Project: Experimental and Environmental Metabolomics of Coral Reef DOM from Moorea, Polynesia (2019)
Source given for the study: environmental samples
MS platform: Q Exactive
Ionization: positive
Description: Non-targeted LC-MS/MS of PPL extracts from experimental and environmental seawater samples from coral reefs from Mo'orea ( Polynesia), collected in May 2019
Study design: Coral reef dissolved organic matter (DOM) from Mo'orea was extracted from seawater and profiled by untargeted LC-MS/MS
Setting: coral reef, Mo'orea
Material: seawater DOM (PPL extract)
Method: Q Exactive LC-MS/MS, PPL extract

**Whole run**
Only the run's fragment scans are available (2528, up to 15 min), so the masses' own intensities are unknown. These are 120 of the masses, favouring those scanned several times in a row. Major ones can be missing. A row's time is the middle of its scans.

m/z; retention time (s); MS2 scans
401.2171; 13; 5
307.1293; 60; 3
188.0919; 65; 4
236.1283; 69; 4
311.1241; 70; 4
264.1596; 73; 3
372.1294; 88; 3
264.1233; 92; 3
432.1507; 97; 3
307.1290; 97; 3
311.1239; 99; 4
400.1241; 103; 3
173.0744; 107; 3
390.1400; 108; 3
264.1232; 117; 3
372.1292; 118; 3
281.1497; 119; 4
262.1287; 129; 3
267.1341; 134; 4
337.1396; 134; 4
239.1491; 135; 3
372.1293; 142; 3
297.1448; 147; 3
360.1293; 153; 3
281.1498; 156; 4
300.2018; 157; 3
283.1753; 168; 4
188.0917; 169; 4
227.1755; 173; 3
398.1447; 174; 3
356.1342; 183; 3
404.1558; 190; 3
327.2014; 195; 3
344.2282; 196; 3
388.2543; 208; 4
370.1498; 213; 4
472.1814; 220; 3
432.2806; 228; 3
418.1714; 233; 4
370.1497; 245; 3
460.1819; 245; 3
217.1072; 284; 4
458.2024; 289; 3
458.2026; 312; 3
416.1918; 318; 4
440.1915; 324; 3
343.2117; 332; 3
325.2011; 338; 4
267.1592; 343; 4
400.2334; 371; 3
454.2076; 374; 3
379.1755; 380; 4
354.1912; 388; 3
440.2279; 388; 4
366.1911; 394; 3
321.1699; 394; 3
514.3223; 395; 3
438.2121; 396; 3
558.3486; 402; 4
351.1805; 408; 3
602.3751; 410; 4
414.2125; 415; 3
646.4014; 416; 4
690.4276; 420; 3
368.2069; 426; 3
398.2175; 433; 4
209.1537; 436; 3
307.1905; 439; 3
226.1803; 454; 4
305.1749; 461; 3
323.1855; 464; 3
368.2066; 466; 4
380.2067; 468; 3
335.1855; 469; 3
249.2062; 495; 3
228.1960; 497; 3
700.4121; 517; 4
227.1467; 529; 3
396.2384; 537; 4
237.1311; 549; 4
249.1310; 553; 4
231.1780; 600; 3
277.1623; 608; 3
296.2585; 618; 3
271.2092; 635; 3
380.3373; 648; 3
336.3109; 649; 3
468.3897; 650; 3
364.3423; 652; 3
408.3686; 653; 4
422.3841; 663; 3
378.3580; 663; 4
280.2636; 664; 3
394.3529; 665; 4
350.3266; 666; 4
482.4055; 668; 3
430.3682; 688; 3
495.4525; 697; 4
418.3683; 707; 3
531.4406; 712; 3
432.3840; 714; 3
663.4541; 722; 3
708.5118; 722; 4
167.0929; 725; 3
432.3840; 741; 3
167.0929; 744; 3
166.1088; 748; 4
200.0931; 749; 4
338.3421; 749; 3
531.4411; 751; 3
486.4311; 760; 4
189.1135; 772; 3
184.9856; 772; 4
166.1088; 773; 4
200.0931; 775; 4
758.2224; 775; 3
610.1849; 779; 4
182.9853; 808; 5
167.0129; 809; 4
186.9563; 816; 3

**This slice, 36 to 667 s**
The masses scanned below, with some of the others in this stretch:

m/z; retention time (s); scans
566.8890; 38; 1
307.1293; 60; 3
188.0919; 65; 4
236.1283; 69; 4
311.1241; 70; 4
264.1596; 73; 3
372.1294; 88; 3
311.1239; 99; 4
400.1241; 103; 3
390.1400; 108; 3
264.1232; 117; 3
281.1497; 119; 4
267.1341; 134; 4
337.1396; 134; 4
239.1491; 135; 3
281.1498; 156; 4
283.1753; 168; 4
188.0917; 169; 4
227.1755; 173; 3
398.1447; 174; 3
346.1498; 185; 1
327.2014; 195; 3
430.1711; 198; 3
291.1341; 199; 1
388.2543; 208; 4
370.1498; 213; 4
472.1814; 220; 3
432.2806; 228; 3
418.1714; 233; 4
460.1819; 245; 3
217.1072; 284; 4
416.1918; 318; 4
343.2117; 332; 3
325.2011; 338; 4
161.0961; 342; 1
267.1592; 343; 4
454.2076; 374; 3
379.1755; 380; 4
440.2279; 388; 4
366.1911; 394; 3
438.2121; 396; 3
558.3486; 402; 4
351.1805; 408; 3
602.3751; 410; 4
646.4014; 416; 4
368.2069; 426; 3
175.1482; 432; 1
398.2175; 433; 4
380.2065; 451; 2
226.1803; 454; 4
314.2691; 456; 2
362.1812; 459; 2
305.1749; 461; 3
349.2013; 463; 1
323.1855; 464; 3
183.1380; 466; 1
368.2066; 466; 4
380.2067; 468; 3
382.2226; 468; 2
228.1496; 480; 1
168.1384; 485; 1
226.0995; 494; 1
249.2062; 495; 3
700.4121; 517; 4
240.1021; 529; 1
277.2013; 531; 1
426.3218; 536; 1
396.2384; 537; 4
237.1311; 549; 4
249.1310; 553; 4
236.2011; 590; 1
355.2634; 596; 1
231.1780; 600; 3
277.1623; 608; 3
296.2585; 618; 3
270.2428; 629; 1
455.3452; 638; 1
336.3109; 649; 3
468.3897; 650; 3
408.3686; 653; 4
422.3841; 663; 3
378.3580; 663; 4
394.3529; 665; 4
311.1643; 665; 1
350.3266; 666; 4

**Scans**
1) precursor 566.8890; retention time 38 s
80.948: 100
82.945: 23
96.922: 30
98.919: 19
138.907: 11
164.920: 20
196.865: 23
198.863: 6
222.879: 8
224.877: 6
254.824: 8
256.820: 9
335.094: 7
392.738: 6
Reads as salt cluster ion.

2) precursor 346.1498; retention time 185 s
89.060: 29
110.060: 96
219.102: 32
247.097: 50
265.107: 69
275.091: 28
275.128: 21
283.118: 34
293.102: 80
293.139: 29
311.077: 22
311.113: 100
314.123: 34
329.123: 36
The ion is C15H24NO8+.
Fragment ions: 89.060: C4H9O2+; 219.102: C13H15O3+; 247.097: C14H15O4+; 265.107: C14H17O5+; 275.091: C15H15O5+; 283.118: C14H19O6+ loss of CH5NO2; 293.102: C15H17O6+ loss of 2 H2O + NH3; 311.113: C15H19O7+ loss of H2O + NH3; 314.123: C14H20NO7+ loss of CH4O; 329.123: C15H21O8+ loss of NH3

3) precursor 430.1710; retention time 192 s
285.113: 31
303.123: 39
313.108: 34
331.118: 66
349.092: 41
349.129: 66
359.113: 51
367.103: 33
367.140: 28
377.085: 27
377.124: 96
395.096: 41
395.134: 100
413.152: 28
C19H28NO10+; most likely C19H24O10 as [M+NH4]+. No structure assigned.
Fragment ions: 285.113: C17H17O4+; 303.123: C17H19O5+; 313.108: C18H17O5+; 331.118: C18H19O6+; 349.092: C17H17O8+; 349.129: C18H21O7+; 359.113: C19H19O7+; 367.103: C17H19O9+; 367.140: C18H23O8+ loss of CH5NO2; 377.124: C19H21O8+ loss of 2 H2O + NH3; 395.134: C19H23O9+ loss of H2O + NH3

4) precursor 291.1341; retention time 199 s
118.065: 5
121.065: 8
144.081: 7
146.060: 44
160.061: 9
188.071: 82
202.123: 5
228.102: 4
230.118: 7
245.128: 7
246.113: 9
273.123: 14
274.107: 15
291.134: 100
Level 3: C15H18N2O4 | [M+H]+ | C(c1c[nH]c2ccccc12)C(NC(CC)C(=O)O)C(=O)O or isomer.
Fragment ions: 118.065: C8H8N+ loss of C7H11NO4; 144.081: C10H10N+ loss of C5H9NO4; 146.060: C9H8NO+ loss of C6H11NO3; 160.061: C6H10NO4+ loss of C9H9N; 188.071: C11H10NO2+ loss of C4H9NO2; 228.102: C14H14NO2+ loss of CH5NO2; 245.128: C14H17N2O2+ loss of CH2O2; 274.107: C15H16NO4+ loss of NH3; 291.134: precursor

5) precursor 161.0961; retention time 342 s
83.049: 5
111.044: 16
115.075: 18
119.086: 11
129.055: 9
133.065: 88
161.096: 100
The ion is C11H13O+.
Fragment ions: 83.049: C5H7O+ loss of C6H6; 119.086: C9H11+ loss of C2H2O; 133.065: C9H9O+ loss of C2H4; 161.096: precursor

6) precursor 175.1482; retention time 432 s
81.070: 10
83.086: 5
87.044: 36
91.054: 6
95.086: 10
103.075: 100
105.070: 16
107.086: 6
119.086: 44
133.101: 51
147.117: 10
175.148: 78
The ion is C13H19+.

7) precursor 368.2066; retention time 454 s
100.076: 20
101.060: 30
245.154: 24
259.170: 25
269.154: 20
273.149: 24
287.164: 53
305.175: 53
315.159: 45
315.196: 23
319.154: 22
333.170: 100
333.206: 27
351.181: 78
The ion is C19H30NO6+.
Fragment ions: 101.060: C5H9O2+; 245.154: C16H21O2+ loss of C3H9NO4; 259.170: C17H23O2+ loss of C2H7NO4; 269.154: C18H21O2+; 273.149: C17H21O3+; 287.164: C18H23O3+; 305.175: C18H25O4+ loss of CH5NO2; 315.159: C19H23O4+ loss of 2 H2O + NH3; 319.154: C18H23O5+; 333.170: C19H25O5+ loss of H2O + NH3; 351.181: C19H27O6+ loss of NH3

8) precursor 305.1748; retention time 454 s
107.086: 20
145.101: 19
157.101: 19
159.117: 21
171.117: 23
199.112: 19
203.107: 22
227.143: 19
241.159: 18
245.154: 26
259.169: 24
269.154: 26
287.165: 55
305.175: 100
The ion is C18H25O4+.
Fragment ions: 107.086: C8H11+ loss of C10H14O4; 145.101: C11H13+ loss of C7H12O4; 157.101: C12H13+ loss of C6H12O4; 159.117: C12H15+ loss of C6H10O4; 171.117: C13H15+ loss of C5H10O4; 199.112: C14H15O+ loss of C4H10O3; 203.107: C13H15O2+ loss of C5H10O2; 227.143: C16H19O+ loss of C2H6O3; 241.159: C17H21O+ loss of CH2O2 + H2O; 245.154: C16H21O2+ loss of C2H4O2; 259.169: C17H23O2+ loss of CH2O2; 269.154: C18H21O2+ loss of 2 H2O; 287.165: C18H23O3+ loss of H2O; 305.175: precursor

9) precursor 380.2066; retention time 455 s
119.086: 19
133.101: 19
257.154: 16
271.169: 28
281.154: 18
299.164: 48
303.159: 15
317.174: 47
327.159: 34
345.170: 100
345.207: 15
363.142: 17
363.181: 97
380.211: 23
C20H30NO6+; most likely C20H26O6 as [M+NH4]+. No structure assigned.
Fragment ions: 119.086: C9H11+; 133.101: C10H13+; 257.154: C17H21O2+ loss of C3H9NO4; 271.169: C18H23O2+ loss of C2H7NO4; 281.154: C19H21O2+; 299.164: C19H23O3+; 303.159: C18H23O4+ loss of C2H7NO2; 317.174: C19H25O4+ loss of CH5NO2; 327.159: C20H23O4+ loss of 2 H2O + NH3; 345.170: C20H25O5+ loss of H2O + NH3; 363.181: C20H27O6+ loss of NH3; 380.211: precursor

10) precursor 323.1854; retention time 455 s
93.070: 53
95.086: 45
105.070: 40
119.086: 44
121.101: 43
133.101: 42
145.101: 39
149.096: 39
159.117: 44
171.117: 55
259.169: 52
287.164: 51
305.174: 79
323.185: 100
Level 3: related to the [M+H]+ ion of Burrodin, C=C1C(=O)OC2CC(C)C3C(O)CC(=O)C3(C)CC12, with +C3H6O (+58.0419 Da). So [M+H]+ of C18H26O5. The scaffold is a hypothesis.
Fragment ions: 93.070: C7H9+; 95.086: C7H11+; 105.070: C8H9+; 119.086: C9H11+; 121.101: C9H13+; 133.101: C10H13+ loss of C8H14O5; 145.101: C11H13+ loss of C7H14O5; 149.096: C10H13O+ loss of C8H14O4; 159.117: C12H15+ loss of C6H12O5; 259.169: C17H23O2+ loss of CH2O2 + H2O; 287.164: C18H23O3+ loss of 2 H2O; 305.174: C18H25O4+ loss of H2O; 323.185: precursor

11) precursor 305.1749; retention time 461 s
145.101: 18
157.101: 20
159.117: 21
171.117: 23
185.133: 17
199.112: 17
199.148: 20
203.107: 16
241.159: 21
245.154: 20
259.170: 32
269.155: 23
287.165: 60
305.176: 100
Comes out with scan 10, and the two masses fit one molecule, C18H26O5, as [M+H]+ there and [M+H-H2O]+ here. The ion is then C18H25O4+.
Fragment ions: 145.101: C11H13+ loss of C7H12O4; 157.101: C12H13+ loss of C6H12O4; 159.117: C12H15+ loss of C6H10O4; 171.117: C13H15+ loss of C5H10O4; 185.133: C14H17+ loss of C4H8O4; 199.112: C14H15O+ loss of C4H10O3; 199.148: C15H19+ loss of C3H6O4; 203.107: C13H15O2+ loss of C5H10O2; 241.159: C17H21O+ loss of CH2O2 + H2O; 245.154: C16H21O2+ loss of C2H4O2; 259.170: C17H23O2+ loss of CH2O2; 269.155: C18H21O2+ loss of 2 H2O; 287.165: C18H23O3+ loss of H2O; 305.176: precursor

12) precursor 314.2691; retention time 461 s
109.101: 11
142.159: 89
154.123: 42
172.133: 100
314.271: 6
The ion is C18H36NO3+.
Fragment ions: 109.101: C8H13+; 142.159: C9H20N+ loss of C9H16O3; 154.123: C9H16NO+ loss of C9H20O2; 172.133: C9H18NO2+ loss of C9H18O; 314.271: precursor

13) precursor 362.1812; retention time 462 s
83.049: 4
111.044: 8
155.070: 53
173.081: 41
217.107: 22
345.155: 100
C16H28NO8+; most likely C16H24O8 as [M+NH4]+. No structure assigned. Likely class: Carboxylic acids and derivatives.
Fragment ions: 83.049: C5H7O+; 111.044: C6H7O2+; 155.070: C8H11O3+; 173.081: C8H13O4+ loss of C8H15NO4; 217.107: C10H17O5+ loss of C6H11NO3; 345.155: C16H25O8+ loss of NH3
Chance of each structure for C16H24O8 [M+NH4]+: 1,4,11,14-tetraoxacycloicosane-5,10,15,20-tetrone, O=C1CCCCC(=O)OCCOC(=O)CCCCC(=O)OCCO1 0.44; 1,6,11,16-tetraoxacycloicosane-2,5,12,15-tetrone, O=C1CCC(=O)OCCCCOC(=O)CCC(=O)OCCCCO1 0.03; not listed 0.53

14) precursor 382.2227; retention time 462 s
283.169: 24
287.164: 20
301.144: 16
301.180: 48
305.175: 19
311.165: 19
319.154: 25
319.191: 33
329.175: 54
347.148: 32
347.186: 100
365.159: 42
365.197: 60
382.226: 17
C20H32NO6+; most likely C20H28O6 as [M+NH4]+. No structure assigned.
Fragment ions: 283.169: C19H23O2+; 287.164: C18H23O3+; 301.144: C18H21O4+; 301.180: C19H25O3+; 305.175: C18H25O4+ loss of C2H7NO2; 311.165: C20H23O3+; 319.154: C18H23O5+; 319.191: C19H27O4+ loss of CH5NO2; 329.175: C20H25O4+ loss of 2 H2O + NH3; 347.186: C20H27O5+ loss of H2O + NH3; 365.197: C20H29O6+ loss of NH3; 382.226: precursor

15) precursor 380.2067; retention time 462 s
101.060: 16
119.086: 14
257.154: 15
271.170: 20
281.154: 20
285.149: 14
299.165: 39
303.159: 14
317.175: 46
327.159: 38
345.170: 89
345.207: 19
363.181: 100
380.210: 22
C20H30NO6+; most likely C20H26O6 as [M+NH4]+. No structure assigned.
Fragment ions: 101.060: C5H9O2+; 119.086: C9H11+; 257.154: C17H21O2+ loss of C3H9NO4; 271.170: C18H23O2+ loss of C2H7NO4; 281.154: C19H21O2+; 285.149: C18H21O3+; 299.165: C19H23O3+; 303.159: C18H23O4+ loss of C2H7NO2; 317.175: C19H25O4+ loss of CH5NO2; 327.159: C20H23O4+ loss of 2 H2O + NH3; 345.170: C20H25O5+ loss of H2O + NH3; 363.181: C20H27O6+ loss of NH3; 380.210: precursor

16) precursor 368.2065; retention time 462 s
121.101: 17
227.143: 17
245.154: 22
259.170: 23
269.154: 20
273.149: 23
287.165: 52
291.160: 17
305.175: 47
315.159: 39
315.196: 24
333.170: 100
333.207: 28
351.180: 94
C19H30NO6+; most likely C19H26O6 as [M+NH4]+. No structure assigned.
Fragment ions: 121.101: C9H13+; 227.143: C16H19O+; 245.154: C16H21O2+ loss of C3H9NO4; 259.170: C17H23O2+ loss of C2H7NO4; 269.154: C18H21O2+; 273.149: C17H21O3+; 287.165: C18H23O3+; 291.160: C17H23O4+ loss of C2H7NO2; 305.175: C18H25O4+ loss of CH5NO2; 315.159: C19H23O4+ loss of 2 H2O + NH3; 333.170: C19H25O5+ loss of H2O + NH3; 351.180: C19H27O6+ loss of NH3

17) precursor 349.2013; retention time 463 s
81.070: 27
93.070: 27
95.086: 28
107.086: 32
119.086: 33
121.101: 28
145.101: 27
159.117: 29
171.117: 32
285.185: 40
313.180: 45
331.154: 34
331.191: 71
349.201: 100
C20H29O5+; most likely C20H28O5 as [M+H]+. No structure assigned.
Fragment ions: 81.070: C6H9+; 93.070: C7H9+; 95.086: C7H11+; 107.086: C8H11+; 119.086: C9H11+; 121.101: C9H13+; 145.101: C11H13+; 159.117: C12H15+ loss of C8H14O5; 171.117: C13H15+ loss of C7H14O5; 285.185: C19H25O2+ loss of CH2O2 + H2O; 313.180: C20H25O3+ loss of 2 H2O; 331.191: C20H27O4+ loss of H2O; 349.201: precursor

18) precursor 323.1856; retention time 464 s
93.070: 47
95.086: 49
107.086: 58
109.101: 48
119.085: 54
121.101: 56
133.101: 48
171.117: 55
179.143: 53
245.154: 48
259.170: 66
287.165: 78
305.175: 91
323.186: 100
C18H27O5+; most likely C18H26O5 as [M+H]+. No structure assigned.
Fragment ions: 93.070: C7H9+; 95.086: C7H11+; 107.086: C8H11+; 109.101: C8H13+; 119.085: C9H11+; 121.101: C9H13+; 133.101: C10H13+ loss of C8H14O5; 171.117: C13H15+ loss of C5H12O5; 179.143: C12H19O+ loss of C6H8O4; 245.154: C16H21O2+ loss of C2H6O3; 259.170: C17H23O2+ loss of CH2O2 + H2O; 287.165: C18H23O3+ loss of 2 H2O; 305.175: C18H25O4+ loss of H2O; 323.186: precursor

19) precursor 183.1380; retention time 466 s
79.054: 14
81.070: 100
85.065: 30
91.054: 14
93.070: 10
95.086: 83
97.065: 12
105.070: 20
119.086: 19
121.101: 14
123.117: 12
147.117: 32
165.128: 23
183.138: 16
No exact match. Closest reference: 10-Hydroxydecanoic acid, O=C(O)CCCCCCCCCO ([M+H-H2O]+ 171.1380), shifted by +12.0000 (+C). That gives C11H19O2+. Treat the relationship as a lead only.
Fragment ions: 79.054: C6H7+ loss of C5H12O2; 81.070: C6H9+ loss of C5H10O2; 85.065: C5H9O+ loss of C6H10O; 91.054: C7H7+; 93.070: C7H9+ loss of C4H10O2; 95.086: C7H11+ loss of C4H8O2; 97.065: C6H9O+ loss of C5H10O; 105.070: C8H9+; 119.086: C9H11+; 121.101: C9H13+ loss of C2H6O2; 123.117: C9H15+ loss of C2H4O2; 147.117: C11H15+ loss of 2 H2O; 165.128: C11H17O+ loss of H2O; 183.138: precursor

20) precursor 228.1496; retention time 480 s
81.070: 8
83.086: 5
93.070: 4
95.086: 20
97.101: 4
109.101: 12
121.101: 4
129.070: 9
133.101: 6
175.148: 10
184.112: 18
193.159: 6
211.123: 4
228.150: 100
Best ion formula, uncertain: C14H18N3+.
Fragment ions: 81.070: C6H9+ loss of C8H9N3; 83.086: C6H11+ loss of C8H7N3; 93.070: C7H9+ loss of C7H9N3; 95.086: C7H11+ loss of C7H7N3; 97.101: C7H13+ loss of C7H5N3; 109.101: C8H13+ loss of C6H5N3; 121.101: C9H13+ loss of C5H5N3; 129.070: C10H9+ loss of C4H9N3; 133.101: C10H13+ loss of C4H5N3; 184.112: C13H14N+ loss of CH4N2; 211.123: C14H15N2+ loss of NH3; 228.150: precursor

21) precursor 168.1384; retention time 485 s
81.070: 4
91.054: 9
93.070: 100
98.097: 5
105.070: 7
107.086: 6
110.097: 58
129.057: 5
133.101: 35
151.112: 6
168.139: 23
The ion is C10H18NO+.
Fragment ions: 81.070: C6H9+ loss of C4H9NO; 91.054: C7H7+; 93.070: C7H9+ loss of C3H9NO; 98.097: C6H12N+ loss of C4H6O; 105.070: C8H9+; 107.086: C8H11+ loss of C2H7NO; 110.097: C7H12N+ loss of C3H6O; 133.101: C10H13+ loss of H2O + NH3; 151.112: C10H15O+ loss of NH3; 168.139: precursor

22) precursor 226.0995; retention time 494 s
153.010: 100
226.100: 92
The ion is C12H17ClNO+.
Fragment ions: 153.010: C8H6ClO+ loss of C4H11N; 226.100: precursor

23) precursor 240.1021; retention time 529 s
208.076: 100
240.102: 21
C15H14NO2+; most likely C15H13NO2 as [M+H]+. No structure assigned.
Fragment ions: 208.076: C14H10NO+ loss of CH4O; 240.102: precursor
Chance of each structure for C15H13NO2 [M+H]+: 3-methoxy-3-phenyl-2H-isoindol-1-one, COC1(c2ccccc2)NC(=O)c2ccccc21 0.21; methyl 2-(benzylideneamino)benzoate, COC(=O)c1ccccc1N=Cc1ccccc1 0.04; not listed 0.75

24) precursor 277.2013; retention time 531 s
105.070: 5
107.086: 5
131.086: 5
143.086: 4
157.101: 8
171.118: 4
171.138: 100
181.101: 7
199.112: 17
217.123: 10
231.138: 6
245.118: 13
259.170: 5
C14H29O5+; most likely C14H28O5 as [M+H]+. No structure assigned.
Fragment ions: 105.070: C8H9+; 107.086: C8H11+; 131.086: C10H11+; 143.086: C11H11+; 171.138: C10H19O2+ loss of C4H10O3
Chance of each structure for C14H28O5 [M+H]+: 2-[2-(2-hydroxyethoxy)ethoxy]ethyl octanoate, CCCCCCCC(=O)OCCOCCOCCO 0.18; not listed 0.82

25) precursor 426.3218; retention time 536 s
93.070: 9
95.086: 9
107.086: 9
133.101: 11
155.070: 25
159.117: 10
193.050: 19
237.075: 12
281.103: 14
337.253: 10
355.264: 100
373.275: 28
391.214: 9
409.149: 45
[M+NH4]+ of C24H40O5: cholic acid, CC(CCC(=O)O)C1CCC2C3C(O)CC4CC(O)CCC4(C)C3CC(O)C12C, or an isomer much like it. Likely class: Steroids and steroid derivatives.
Fragment ions: 93.070: C7H9+; 95.086: C7H11+; 107.086: C8H11+; 133.101: C10H13+; 155.070: C8H11O3+; 159.117: C12H15+; 193.050: C10H9O4+; 337.253: C24H33O+; 355.264: C24H35O2+; 373.275: C24H37O3+ loss of 2 H2O + NH3
Chance of each structure for C24H40O5 [M+NH4]+: cholic acid, CC(CCC(=O)O)C1CCC2C3C(O)CC4CC(O)CCC4(C)C3CC(O)C12C 0.16; 3alpha,11beta,12beta-Trihydroxy-5beta-cholan-24-oic Acid, CC(CCC(=O)O)C1CCC2C3CCC4CC(O)CCC4(C)C3C(O)C(O)C12C 0.09; CC(CCC(=O)O)C1C(O)CC2C3C(O)CC4CCCCC4(C)C3CC(O)C21C 0.09; CC(CCC(=O)O)C1CCC2C3C(O)CC4CC(O)CCC4(C)C3C(O)CC12C 0.07; CC(CCC(=O)O)C1CCC2(O)C3CCC4CC(O)CCC4(C)C3CC(O)C12C (in silico) 0.03; not listed 0.56

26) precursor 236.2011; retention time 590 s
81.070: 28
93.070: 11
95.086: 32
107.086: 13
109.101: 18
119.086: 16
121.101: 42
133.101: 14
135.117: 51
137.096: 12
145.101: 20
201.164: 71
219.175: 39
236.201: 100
The ion is C15H26NO+.
Fragment ions: 81.070: C6H9+ loss of C9H17NO; 93.070: C7H9+ loss of C8H17NO; 95.086: C7H11+ loss of C8H15NO; 107.086: C8H11+ loss of C7H15NO; 109.101: C8H13+ loss of C7H13NO; 119.086: C9H11+ loss of C6H15NO; 121.101: C9H13+ loss of C6H13NO; 133.101: C10H13+ loss of C5H13NO; 135.117: C10H15+ loss of C5H11NO; 137.096: C9H13O+ loss of C6H13N; 201.164: C15H21+ loss of H2O + NH3; 219.175: C15H23O+ loss of NH3; 236.201: precursor

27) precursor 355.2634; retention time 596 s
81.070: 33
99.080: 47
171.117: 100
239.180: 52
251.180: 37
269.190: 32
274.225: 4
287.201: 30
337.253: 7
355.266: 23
The ion is C24H35O2+.
Fragment ions: 81.070: C6H9+; 99.080: C6H11O+; 171.117: C13H15+ loss of C11H20O2; 239.180: C18H23+ loss of C6H12O2; 251.180: C19H23+ loss of C5H12O2; 269.190: C19H25O+ loss of C5H10O; 287.201: C19H27O2+ loss of C5H8; 337.253: C24H33O+ loss of H2O; 355.266: precursor

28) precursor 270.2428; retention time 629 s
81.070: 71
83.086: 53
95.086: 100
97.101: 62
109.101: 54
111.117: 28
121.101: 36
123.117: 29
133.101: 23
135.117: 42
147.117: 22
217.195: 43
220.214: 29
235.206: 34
The ion is C16H32NO2+.
Fragment ions: 81.070: C6H9+ loss of C10H23NO2; 83.086: C6H11+ loss of C10H21NO2; 95.086: C7H11+ loss of C9H21NO2; 97.101: C7H13+ loss of C9H19NO2; 109.101: C8H13+ loss of C8H19NO2; 111.117: C8H15+ loss of C8H17NO2; 121.101: C9H13+; 123.117: C9H15+ loss of C7H17NO2; 133.101: C10H13+; 135.117: C10H15+; 147.117: C11H15+; 217.195: C16H25+ loss of 2 H2O + NH3; 235.206: C16H27O+ loss of H2O + NH3

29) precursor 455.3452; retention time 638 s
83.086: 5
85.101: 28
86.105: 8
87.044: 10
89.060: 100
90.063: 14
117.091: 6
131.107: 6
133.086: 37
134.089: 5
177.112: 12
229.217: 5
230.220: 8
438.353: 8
Low-mass fragments fit 133.086 C6H13O3+, 131.107 C7H15O2+, 117.091 C6H13O2+, 89.060 C4H9O2+, 87.044 C4H7O2+, 85.101 C6H13+. No formula scored well. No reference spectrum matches.

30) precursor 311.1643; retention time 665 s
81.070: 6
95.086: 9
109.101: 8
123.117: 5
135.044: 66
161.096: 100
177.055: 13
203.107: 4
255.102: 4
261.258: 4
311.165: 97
Avobenzone, C20H22O3, [M+H]+, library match (level 2). SMILES COc1ccc(C(=O)CC(=O)c2ccc(C(C)(C)C)cc2)cc1.
Fragment ions: 95.086: C7H11+; 109.101: C8H13+; 123.117: C9H15+ loss of C11H8O3; 135.044: C8H7O2+ methylenedioxybenzyl or methoxybenzoyl; 161.096: C11H13O+ from *C(=O)c1ccc(C(C)(C)C)cc1; 177.055: C10H9O3+ from *C(=O)CC(=O)c1ccc(OC)cc1; 203.107: C13H15O2+ from *C(=O)CC(=O)c1ccc(C(C)(C)C)cc1; 255.102: C16H15O3+ from *c1ccc(C(=O)CC(=O)c2ccc(OC)cc2)cc1; 311.165: precursor

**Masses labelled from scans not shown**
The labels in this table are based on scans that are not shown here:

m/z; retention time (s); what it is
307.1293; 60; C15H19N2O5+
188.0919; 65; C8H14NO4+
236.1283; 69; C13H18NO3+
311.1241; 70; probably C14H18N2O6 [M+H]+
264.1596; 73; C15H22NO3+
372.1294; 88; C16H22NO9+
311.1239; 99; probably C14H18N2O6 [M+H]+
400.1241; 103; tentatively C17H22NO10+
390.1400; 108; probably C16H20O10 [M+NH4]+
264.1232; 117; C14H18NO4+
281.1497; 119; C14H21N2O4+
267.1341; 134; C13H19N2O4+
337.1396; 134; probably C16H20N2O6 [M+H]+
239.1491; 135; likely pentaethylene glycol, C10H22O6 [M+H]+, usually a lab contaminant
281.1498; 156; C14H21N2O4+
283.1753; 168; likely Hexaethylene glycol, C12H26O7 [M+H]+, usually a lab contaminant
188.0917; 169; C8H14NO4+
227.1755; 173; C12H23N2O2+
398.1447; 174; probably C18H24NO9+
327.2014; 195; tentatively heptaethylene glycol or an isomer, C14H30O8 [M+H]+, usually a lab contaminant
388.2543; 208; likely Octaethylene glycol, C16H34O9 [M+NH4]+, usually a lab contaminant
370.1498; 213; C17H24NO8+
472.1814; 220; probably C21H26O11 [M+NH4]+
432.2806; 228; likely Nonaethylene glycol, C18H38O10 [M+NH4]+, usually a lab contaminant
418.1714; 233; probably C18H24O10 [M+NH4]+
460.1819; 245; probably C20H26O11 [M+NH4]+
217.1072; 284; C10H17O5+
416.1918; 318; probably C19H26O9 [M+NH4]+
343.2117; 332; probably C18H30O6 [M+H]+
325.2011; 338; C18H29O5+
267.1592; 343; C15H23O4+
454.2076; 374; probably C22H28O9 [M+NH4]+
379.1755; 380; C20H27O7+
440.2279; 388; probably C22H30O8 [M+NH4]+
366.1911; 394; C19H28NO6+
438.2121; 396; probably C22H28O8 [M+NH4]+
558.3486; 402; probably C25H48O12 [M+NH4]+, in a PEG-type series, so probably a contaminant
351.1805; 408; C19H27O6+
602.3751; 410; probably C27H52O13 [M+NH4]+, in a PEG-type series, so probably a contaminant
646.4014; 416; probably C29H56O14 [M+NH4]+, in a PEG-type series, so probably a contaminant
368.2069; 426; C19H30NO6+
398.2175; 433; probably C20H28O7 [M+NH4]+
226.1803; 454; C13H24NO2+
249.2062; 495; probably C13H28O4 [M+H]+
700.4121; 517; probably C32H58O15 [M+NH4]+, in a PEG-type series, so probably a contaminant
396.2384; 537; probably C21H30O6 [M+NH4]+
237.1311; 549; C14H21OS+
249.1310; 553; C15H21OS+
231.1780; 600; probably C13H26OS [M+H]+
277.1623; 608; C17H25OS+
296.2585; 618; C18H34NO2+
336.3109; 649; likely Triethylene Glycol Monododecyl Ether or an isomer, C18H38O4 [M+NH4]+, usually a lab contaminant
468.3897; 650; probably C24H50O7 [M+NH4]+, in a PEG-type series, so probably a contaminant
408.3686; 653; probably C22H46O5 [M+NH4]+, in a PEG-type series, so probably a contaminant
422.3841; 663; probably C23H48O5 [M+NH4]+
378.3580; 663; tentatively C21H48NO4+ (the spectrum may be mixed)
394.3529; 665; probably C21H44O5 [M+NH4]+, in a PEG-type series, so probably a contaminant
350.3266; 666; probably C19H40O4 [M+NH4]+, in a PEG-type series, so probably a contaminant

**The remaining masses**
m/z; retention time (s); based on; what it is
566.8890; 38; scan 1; probably a salt cluster ion
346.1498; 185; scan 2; C15H24NO8+
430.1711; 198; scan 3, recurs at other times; probably C19H24O10 [M+NH4]+ (perhaps background, or a peak's tail)
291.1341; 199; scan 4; tentatively CCC(NC(Cc1c[nH]c2ccccc12)C(=O)O)C(=O)O or an isomer, C15H18N2O4 [M+H]+
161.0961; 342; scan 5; C11H13O+
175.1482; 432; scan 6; probably C13H19+
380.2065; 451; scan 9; probably C20H26O6 [M+NH4]+
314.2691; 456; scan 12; C18H36NO3+
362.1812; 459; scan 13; probably C16H24O8 [M+NH4]+
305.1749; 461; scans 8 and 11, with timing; probably [M+H-H2O]+ of the molecule that gives 323.1855 (C18H26O5)
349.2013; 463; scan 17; probably C20H28O5 [M+H]+
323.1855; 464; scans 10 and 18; probably C18H26O5 [M+H]+
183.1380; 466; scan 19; C11H19O2+
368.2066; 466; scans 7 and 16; probably C19H26O6 [M+NH4]+
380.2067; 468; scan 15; probably C20H26O6 [M+NH4]+
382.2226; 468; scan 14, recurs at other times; probably C20H28O6 [M+NH4]+ (perhaps background, or a peak's tail)
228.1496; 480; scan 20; tentatively C14H18N3+
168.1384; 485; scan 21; C10H18NO+
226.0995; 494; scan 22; C12H17ClNO+
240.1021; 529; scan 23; probably C15H13NO2 [M+H]+
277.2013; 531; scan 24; probably C14H28O5 [M+H]+
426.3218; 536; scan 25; cholic acid or an isomer, C24H40O5 [M+NH4]+
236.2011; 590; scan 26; C15H26NO+
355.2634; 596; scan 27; C24H35O2+
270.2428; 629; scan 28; C16H32NO2+
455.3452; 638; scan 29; unlabelled
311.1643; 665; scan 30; putatively Avobenzone, C20H22O3 [M+H]+

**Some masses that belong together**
- At 464 s, 2 masses probably come from one molecule, C18H26O5: 323.1855 [M+H]+ and 305.1749 [M+H-H2O]+.